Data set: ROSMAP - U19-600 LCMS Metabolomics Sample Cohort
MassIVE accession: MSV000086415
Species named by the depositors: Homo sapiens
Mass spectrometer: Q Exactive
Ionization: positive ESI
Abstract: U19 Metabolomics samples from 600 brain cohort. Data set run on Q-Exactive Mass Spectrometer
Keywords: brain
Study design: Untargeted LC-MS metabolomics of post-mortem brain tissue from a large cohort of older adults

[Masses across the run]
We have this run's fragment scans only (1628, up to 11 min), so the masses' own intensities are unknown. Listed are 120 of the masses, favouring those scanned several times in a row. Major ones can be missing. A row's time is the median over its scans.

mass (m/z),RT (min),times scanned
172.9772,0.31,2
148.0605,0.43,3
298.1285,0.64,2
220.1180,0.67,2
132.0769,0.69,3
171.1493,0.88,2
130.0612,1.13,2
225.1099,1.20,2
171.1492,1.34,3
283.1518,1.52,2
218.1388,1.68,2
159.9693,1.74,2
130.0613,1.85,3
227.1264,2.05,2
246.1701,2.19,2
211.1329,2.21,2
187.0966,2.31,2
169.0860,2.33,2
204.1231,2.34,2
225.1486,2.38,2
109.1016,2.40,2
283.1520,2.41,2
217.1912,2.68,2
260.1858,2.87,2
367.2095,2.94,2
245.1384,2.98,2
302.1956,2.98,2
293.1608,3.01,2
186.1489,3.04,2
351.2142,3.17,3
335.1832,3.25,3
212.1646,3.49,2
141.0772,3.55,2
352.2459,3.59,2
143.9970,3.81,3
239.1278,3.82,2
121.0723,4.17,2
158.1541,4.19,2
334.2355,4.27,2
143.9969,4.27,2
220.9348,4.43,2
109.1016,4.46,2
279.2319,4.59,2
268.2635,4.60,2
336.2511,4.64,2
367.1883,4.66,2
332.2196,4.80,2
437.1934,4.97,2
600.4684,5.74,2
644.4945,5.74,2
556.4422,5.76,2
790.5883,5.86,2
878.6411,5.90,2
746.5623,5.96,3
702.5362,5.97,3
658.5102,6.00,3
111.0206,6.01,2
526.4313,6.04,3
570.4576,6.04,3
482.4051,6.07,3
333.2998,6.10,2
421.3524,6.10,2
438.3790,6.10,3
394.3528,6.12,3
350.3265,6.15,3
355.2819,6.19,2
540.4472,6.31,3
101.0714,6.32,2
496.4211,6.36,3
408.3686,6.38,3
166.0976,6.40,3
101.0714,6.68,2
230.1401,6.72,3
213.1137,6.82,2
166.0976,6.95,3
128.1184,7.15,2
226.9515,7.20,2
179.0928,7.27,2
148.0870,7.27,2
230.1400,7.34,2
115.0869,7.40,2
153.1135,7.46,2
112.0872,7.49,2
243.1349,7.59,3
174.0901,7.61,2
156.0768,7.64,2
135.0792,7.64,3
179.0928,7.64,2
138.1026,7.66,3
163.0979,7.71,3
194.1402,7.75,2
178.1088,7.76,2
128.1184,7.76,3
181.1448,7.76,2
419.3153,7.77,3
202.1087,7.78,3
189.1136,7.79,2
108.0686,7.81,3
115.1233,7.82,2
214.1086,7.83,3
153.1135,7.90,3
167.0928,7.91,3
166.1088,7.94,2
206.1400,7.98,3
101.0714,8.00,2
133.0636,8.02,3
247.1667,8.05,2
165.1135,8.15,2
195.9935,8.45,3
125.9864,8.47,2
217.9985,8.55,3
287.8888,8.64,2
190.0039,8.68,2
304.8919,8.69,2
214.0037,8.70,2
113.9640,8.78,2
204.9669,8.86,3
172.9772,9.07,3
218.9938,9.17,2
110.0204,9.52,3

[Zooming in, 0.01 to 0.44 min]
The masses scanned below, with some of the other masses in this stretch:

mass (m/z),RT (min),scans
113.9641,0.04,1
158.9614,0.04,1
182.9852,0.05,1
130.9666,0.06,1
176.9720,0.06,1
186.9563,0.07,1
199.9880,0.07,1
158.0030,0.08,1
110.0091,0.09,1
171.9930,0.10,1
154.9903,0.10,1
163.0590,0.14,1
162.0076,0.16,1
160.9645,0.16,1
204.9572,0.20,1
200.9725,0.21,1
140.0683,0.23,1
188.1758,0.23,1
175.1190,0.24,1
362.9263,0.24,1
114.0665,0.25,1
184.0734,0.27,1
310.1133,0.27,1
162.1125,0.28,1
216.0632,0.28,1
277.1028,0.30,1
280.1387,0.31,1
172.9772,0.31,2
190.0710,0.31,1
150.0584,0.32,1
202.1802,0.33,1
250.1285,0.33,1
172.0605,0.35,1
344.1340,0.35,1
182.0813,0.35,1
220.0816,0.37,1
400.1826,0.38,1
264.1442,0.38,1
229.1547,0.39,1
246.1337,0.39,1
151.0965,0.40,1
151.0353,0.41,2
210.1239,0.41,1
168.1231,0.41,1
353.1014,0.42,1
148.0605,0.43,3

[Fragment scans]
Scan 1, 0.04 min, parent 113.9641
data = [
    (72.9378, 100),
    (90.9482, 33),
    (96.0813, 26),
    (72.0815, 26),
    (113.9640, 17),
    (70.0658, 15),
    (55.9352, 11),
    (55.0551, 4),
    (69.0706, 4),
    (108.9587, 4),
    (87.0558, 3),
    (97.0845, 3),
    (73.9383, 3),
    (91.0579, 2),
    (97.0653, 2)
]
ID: Probably not a sample metabolite as such: iron adduct ion, FeC2H4NO+. A better scan would help confirm this. (p = 0.95)

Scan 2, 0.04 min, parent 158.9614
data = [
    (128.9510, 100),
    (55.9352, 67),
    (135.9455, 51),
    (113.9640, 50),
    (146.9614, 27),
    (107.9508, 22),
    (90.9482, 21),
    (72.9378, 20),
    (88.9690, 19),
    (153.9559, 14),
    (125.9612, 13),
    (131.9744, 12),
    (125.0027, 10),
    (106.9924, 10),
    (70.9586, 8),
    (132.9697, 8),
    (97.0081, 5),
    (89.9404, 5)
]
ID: Likely salt cluster ion. (p = 0.80)

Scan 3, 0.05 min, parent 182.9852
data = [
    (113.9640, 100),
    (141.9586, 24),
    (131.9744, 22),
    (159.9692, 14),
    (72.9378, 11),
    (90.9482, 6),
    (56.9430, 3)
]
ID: Likely inorganic or metal-containing ion. (p = 0.80)

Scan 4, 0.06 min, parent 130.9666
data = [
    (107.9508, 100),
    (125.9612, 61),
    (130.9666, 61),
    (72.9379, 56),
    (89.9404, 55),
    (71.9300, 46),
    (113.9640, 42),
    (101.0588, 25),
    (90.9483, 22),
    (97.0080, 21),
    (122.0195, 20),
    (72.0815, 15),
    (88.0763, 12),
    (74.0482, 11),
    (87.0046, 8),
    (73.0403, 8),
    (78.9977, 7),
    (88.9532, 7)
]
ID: Probably not a sample metabolite as such: iron adduct ion, FeC2H5NO2+. (p = 0.97)

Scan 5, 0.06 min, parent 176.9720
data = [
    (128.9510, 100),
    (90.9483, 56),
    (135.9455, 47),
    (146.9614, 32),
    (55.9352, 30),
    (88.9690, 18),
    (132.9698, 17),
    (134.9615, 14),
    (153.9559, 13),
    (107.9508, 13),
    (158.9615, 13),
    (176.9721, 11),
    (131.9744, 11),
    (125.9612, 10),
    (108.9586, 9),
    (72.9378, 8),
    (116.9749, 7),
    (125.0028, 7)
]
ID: Likely inorganic or metal-containing ion. (p = 0.80)

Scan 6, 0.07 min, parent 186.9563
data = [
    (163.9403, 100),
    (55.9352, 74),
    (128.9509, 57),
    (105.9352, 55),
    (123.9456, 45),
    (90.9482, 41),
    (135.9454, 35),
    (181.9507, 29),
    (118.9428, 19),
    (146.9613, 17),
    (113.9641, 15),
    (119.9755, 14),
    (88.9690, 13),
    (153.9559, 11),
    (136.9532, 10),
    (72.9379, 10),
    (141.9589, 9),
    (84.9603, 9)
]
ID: Likely inorganic or metal-containing ion. (p = 0.80)

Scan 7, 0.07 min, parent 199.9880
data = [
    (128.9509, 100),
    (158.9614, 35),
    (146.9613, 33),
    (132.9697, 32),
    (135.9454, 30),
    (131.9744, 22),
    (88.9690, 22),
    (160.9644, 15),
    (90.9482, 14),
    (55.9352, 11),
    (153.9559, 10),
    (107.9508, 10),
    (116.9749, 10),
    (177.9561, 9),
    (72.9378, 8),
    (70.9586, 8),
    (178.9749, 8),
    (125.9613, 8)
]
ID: Likely inorganic or metal-containing ion. (p = 0.80)

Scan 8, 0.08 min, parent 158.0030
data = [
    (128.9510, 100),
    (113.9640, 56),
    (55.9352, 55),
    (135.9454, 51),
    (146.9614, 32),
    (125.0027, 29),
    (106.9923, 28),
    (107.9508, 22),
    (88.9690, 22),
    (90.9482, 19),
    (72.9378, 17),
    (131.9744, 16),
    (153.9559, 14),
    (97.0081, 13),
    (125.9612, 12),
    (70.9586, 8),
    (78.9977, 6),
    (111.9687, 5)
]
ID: Likely inorganic or metal-containing ion. (p = 0.80)

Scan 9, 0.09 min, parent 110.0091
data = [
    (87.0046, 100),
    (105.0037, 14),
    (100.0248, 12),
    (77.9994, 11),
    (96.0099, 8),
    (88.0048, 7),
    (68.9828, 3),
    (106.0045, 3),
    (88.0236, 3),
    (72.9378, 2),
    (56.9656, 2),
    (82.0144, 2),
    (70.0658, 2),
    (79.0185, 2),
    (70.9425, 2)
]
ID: Probably not a sample metabolite as such: magnesium adduct ion, MgC3H4NO2+. (p = 0.94)

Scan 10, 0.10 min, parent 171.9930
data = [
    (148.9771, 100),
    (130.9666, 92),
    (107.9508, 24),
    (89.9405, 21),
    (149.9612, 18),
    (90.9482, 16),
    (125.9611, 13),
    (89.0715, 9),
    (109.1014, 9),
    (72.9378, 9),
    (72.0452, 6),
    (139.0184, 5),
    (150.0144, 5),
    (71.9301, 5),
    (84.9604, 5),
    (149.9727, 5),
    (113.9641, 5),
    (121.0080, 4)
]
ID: Likely inorganic or metal-containing ion. (p = 0.80)

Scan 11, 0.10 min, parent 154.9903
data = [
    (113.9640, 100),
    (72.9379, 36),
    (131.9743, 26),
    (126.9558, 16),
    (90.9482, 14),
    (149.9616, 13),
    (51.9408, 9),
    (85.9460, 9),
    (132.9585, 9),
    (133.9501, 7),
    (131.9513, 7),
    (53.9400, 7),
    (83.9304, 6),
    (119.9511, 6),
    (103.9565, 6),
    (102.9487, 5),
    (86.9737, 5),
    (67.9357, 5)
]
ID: Likely inorganic or metal-containing ion. (p = 0.80)

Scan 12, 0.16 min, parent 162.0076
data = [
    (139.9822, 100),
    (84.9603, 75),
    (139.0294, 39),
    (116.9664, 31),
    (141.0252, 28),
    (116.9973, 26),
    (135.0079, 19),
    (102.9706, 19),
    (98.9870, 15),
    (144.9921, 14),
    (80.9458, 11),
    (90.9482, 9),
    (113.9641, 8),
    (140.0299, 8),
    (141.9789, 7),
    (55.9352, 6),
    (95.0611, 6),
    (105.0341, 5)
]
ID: Likely inorganic or metal-containing ion. (p = 0.80)

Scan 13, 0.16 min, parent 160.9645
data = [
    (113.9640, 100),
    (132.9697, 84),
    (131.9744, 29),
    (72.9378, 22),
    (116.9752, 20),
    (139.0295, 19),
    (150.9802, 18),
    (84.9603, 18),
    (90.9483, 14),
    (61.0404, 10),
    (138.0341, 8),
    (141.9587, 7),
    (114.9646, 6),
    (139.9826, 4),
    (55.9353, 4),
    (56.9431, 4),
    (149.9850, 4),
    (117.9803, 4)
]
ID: Likely inorganic or metal-containing ion. (p = 0.80)

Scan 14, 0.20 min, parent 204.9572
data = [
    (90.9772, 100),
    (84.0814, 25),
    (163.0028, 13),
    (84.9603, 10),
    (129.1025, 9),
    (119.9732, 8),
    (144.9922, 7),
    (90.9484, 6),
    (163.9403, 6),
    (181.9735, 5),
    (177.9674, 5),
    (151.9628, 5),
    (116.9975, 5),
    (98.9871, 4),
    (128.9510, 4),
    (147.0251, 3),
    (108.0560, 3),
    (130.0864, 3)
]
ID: Likely inorganic or metal-containing ion. A better scan would help confirm this. (p = 0.78)

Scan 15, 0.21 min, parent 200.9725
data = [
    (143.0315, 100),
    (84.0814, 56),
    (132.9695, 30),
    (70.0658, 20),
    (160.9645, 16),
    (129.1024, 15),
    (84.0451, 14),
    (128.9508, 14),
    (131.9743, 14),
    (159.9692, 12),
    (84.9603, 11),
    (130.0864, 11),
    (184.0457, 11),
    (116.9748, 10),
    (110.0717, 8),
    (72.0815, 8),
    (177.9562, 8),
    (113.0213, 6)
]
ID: Probably not a sample metabolite as such: iron adduct ion, FeC5H7NO4+. A better scan would help confirm this. (p = 0.95)

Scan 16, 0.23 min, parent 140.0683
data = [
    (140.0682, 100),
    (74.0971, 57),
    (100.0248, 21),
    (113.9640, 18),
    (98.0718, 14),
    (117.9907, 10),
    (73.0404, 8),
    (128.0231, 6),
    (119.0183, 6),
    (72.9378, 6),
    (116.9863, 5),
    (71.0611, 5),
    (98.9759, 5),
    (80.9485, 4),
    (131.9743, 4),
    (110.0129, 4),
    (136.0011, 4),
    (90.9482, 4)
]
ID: Likely inorganic or metal-containing ion. A better scan would help confirm this. (p = 0.78)

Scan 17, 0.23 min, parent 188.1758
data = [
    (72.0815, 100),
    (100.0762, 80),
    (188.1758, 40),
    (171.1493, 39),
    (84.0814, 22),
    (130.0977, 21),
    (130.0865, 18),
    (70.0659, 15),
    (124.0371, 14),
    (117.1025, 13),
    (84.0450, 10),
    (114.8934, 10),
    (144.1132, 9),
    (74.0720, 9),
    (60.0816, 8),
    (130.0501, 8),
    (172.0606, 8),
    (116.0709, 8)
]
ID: Likely N1-Acetylspermidine, CC(=O)NCCCNCCCCN (C9H21N3O, [M+H]+). (p = 0.77). Likely class: Carboximidic acids and derivatives.
Fragment ions: 60.0816 = C3H10N+; 70.0659 = C4H8N+; 72.0815 = C4H10N+ (*CCCCN); 84.0450 = C4H6NO+; 84.0814 = C5H10N+; 100.0762 = C5H10NO+ (*CCCNC(C)=O); 117.1025 = C5H13N2O+ (*NCCCNC(C)=O); 130.0977 = C5H12N3O+ (C4H10 lost); 144.1132 = C6H14N3O+ (C3H8 lost); 171.1493 = C9H19N2O+ (NH3 lost); 188.1758 = C9H22N3O+ precursor
Chance of each structure for C9H21N3O [M+H]+: N1-Acetylspermidine, CC(=O)NCCCNCCCCN (0.77); N8-Acetylspermidine, CC(=O)NCCCCNCCCN (0.03); none of these (0.20)

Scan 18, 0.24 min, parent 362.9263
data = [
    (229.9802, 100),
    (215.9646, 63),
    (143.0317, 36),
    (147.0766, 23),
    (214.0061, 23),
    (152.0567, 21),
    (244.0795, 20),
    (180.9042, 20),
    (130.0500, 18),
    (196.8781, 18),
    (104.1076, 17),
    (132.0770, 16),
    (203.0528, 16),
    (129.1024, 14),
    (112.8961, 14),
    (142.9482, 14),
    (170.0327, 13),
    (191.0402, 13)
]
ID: Likely salt cluster ion. A better scan would help confirm this. (p = 0.78)

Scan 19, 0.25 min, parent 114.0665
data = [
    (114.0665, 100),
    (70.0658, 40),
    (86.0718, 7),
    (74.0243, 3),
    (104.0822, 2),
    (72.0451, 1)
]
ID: The ion is C4H8N3O+.

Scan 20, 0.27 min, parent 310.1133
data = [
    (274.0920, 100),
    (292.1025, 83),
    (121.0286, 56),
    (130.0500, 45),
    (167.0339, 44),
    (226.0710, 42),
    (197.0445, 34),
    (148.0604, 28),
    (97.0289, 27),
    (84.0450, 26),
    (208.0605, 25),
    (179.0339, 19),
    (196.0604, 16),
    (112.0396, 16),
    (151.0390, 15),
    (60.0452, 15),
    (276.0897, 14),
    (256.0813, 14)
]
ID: [M+H]+ of C11H19NO9; best candidate, uncertain: N-acetylneuraminate, CC(=O)NC1C(O)CC(O)(C(=O)O)OC1C(O)C(O)CO. (p = 0.62). Likely class: Organooxygen compounds.
Fragment ions: 60.0452 = C2H6NO+; 84.0450 = C4H6NO+; 97.0289 = C5H5O2+; 112.0396 = C5H6NO2+; 121.0286 = C7H5O2+; 130.0500 = C5H8NO3+; 148.0604 = C5H10NO4+; 151.0390 = C8H7O3+; 167.0339 = C8H7O4+; 179.0339 = C9H7O4+; 196.0604 = C9H10NO4+; 197.0445 = C9H9O5+; 208.0605 = C10H10NO4+; 226.0710 = C10H12NO5+
Chance of each structure for C11H19NO9 [M+H]+: N-acetylneuraminate, CC(=O)NC1C(O)CC(O)(C(=O)O)OC1C(O)C(O)CO (0.62); Aceneuramic acid, CC(=O)NC(C(O)CC(=O)C(=O)O)C(O)C(O)C(O)CO (0.08); CC(=O)NC(C(O)C(O)CO)C1OC(O)(C(=O)O)CC1O (0.04); CC(=O)NC1C(O)CC2(OC1C(O)C(O)CO)OC2(O)O (0.03); none of these (0.23)

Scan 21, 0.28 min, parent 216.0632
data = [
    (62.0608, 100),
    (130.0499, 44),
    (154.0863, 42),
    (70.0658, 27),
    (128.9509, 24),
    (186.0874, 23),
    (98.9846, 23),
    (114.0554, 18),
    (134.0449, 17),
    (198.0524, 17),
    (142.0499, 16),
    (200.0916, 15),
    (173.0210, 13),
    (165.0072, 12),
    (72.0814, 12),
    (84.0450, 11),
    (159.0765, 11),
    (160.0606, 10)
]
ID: Likely glycerol-3-phosphoethanolamine, NCCOP(=O)(O)OCC(O)CO (C5H14NO6P, [M+H]+). (p = 0.84).
Fragment ions: 62.0608 = C2H8NO+; 70.0658 = C4H8N+; 72.0814 = C4H10N+; 84.0450 = C4H6NO+; 98.9846 = H4O4P+; 114.0554 = C5H8NO2+; 130.0499 = C5H8NO3+; 173.0210 = C3H10O6P+ (C2H5N lost); 198.0524 = C5H13NO5P+ (H2O lost)
Chance of each structure for C5H14NO6P [M+H]+: glycerol-3-phosphoethanolamine, NCCOP(=O)(O)OCC(O)CO (0.84); none of these (0.16)

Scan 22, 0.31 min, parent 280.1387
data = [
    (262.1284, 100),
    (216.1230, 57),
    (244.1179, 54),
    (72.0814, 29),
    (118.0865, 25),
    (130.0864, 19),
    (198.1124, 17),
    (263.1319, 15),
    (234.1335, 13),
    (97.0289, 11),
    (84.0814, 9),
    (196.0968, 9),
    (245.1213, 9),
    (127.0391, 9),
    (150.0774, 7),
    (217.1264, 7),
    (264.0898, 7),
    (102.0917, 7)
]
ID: Ion C11H22NO7+, likely [M+H]+ of C11H21NO7; structure open. (p = 0.97). Likely class: Carboxylic acids and derivatives.
Fragment ions: 72.0814 = C4H10N+; 84.0814 = C5H10N+; 97.0289 = C5H5O2+; 102.0917 = C5H12NO+; 118.0865 = C5H12NO2+; 127.0391 = C6H7O3+; 130.0864 = C6H12NO2+; 150.0774 = C5H12NO4+; 196.0968 = C10H14NO3+; 198.1124 = C10H16NO3+; 216.1230 = C10H18NO4+ (CH2O2 + H2O lost); 234.1335 = C10H20NO5+ (CH2O2 lost); 244.1179 = C11H18NO5+ (2 H2O lost)
Chance of each structure for C11H21NO7 [M+H]+: CC(C)C(NCC(=O)C(O)C(O)C(O)CO)C(=O)O (0.14); N-(1-Deoxy-1-fructosyl)valine, CC(C)C(NCC1(O)OC(CO)C(O)C1O)C(=O)O (0.11); N-(1-deoxy-fructopyranos-1-yl)-valine betaine, CC(C)C(NCC1(O)OCC(O)C(O)C1O)C(=O)O (0.09); none of these (0.66)

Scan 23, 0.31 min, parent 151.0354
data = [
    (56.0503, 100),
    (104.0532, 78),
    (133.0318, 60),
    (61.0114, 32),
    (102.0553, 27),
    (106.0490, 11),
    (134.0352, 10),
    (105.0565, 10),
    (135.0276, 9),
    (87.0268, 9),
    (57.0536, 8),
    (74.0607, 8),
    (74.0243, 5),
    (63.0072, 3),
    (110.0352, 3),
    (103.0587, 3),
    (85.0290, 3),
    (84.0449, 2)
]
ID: Probably not a sample metabolite as such: magnesium adduct ion, MgC5H7N2O2+. A better scan would help confirm this. (p = 0.77)

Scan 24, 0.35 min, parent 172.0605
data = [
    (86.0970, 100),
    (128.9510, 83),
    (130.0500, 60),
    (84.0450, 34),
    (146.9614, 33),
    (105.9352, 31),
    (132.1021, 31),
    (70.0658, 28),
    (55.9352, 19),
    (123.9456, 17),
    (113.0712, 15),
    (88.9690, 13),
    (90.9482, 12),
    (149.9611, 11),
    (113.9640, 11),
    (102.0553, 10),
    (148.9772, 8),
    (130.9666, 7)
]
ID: The ion is C7H10NO4+. Another ion of the same compound would help confirm this. Much of the strong signal is not assigned to this ion.

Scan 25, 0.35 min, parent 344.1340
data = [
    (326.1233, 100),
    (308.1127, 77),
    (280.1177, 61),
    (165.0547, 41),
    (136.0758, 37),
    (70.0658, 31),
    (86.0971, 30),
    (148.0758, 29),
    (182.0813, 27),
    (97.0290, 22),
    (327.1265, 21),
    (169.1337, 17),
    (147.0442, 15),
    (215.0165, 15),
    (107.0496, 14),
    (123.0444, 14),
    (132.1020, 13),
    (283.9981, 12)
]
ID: The ion is C15H22NO8+. (p = 1.00). Likely class: Carboxylic acids and derivatives.
Fragment ions: 70.0658 = C4H8N+; 86.0971 = C5H12N+; 97.0290 = C5H5O2+; 107.0496 = C7H7O+; 123.0444 = C7H7O2+; 132.1020 = C6H14NO2+; 136.0758 = C8H10NO+; 147.0442 = C9H7O2+; 148.0758 = C9H10NO+; 165.0547 = C9H9O3+; 182.0813 = C9H12NO3+

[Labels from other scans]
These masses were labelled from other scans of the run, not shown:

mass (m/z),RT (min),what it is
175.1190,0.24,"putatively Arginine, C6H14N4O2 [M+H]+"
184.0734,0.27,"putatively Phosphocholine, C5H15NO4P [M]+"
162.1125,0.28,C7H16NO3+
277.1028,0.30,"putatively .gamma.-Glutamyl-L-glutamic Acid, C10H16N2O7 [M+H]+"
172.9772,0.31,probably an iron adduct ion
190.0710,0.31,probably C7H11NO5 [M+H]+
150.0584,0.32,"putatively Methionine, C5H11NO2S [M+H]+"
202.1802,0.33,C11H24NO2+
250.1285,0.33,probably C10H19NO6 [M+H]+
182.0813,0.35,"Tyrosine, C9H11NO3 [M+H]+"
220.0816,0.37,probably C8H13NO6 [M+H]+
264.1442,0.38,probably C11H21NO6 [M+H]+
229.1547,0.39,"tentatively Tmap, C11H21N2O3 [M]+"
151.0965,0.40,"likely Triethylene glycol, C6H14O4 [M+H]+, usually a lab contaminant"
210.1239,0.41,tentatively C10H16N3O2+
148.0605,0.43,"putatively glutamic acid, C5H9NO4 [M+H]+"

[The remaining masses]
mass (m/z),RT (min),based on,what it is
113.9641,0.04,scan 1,probably an iron adduct ion
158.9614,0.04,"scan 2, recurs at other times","probably a salt cluster ion (perhaps background, or a peak's tail)"
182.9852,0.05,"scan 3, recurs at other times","probably an inorganic or metal-containing ion (perhaps background, or a peak's tail)"
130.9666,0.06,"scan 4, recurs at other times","probably an iron adduct ion (perhaps background, or a peak's tail)"
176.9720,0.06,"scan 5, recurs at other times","probably an inorganic or metal-containing ion (perhaps background, or a peak's tail)"
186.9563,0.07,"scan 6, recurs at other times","probably an inorganic or metal-containing ion (perhaps background, or a peak's tail)"
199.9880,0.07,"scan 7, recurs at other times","probably an inorganic or metal-containing ion (perhaps background, or a peak's tail)"
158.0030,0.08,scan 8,probably an inorganic or metal-containing ion
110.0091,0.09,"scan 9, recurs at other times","probably a magnesium adduct ion (perhaps background, or a peak's tail)"
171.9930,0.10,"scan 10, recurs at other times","probably an inorganic or metal-containing ion (perhaps background, or a peak's tail)"
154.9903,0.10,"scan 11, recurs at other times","probably an inorganic or metal-containing ion (perhaps background, or a peak's tail)"
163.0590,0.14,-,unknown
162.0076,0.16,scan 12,probably an inorganic or metal-containing ion
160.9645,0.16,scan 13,probably an inorganic or metal-containing ion
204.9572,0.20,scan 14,probably an inorganic or metal-containing ion
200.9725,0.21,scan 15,probably an iron adduct ion
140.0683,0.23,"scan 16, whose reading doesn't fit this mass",unknown
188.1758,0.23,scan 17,"likely N1-Acetylspermidine, C9H21N3O [M+H]+"
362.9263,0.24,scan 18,probably a salt cluster ion
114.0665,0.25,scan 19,probably C4H8N3O+
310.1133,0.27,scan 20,"tentatively N-acetylneuraminate, C11H19NO9 [M+H]+"
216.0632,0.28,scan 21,"likely glycerol-3-phosphoethanolamine, C5H14NO6P [M+H]+"
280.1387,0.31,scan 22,probably C11H21NO7 [M+H]+
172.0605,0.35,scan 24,probably C7H10NO4+ (the spectrum may be mixed)
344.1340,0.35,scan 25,C15H22NO8+
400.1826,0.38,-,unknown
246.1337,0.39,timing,probably [M+H-H2O]+ of the molecule that gives 264.1442 (C11H21NO6)
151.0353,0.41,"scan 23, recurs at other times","probably a magnesium adduct ion (perhaps background, or a peak's tail)"
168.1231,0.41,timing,"probably [M+NH4]+ of the molecule that gives 151.0965 (likely Triethylene glycol), usually a lab contaminant"
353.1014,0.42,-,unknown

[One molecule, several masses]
- At 0.38 min, 2 masses probably come from one molecule, C11H21NO6: 264.1442 [M+H]+ and 246.1337 [M+H-H2O]+.
- At 0.40 min, 2 masses probably come from one molecule, likely Triethylene glycol (C6H14O4), usually a lab contaminant: 151.0965 [M+H]+ and 168.1231 [M+NH4]+.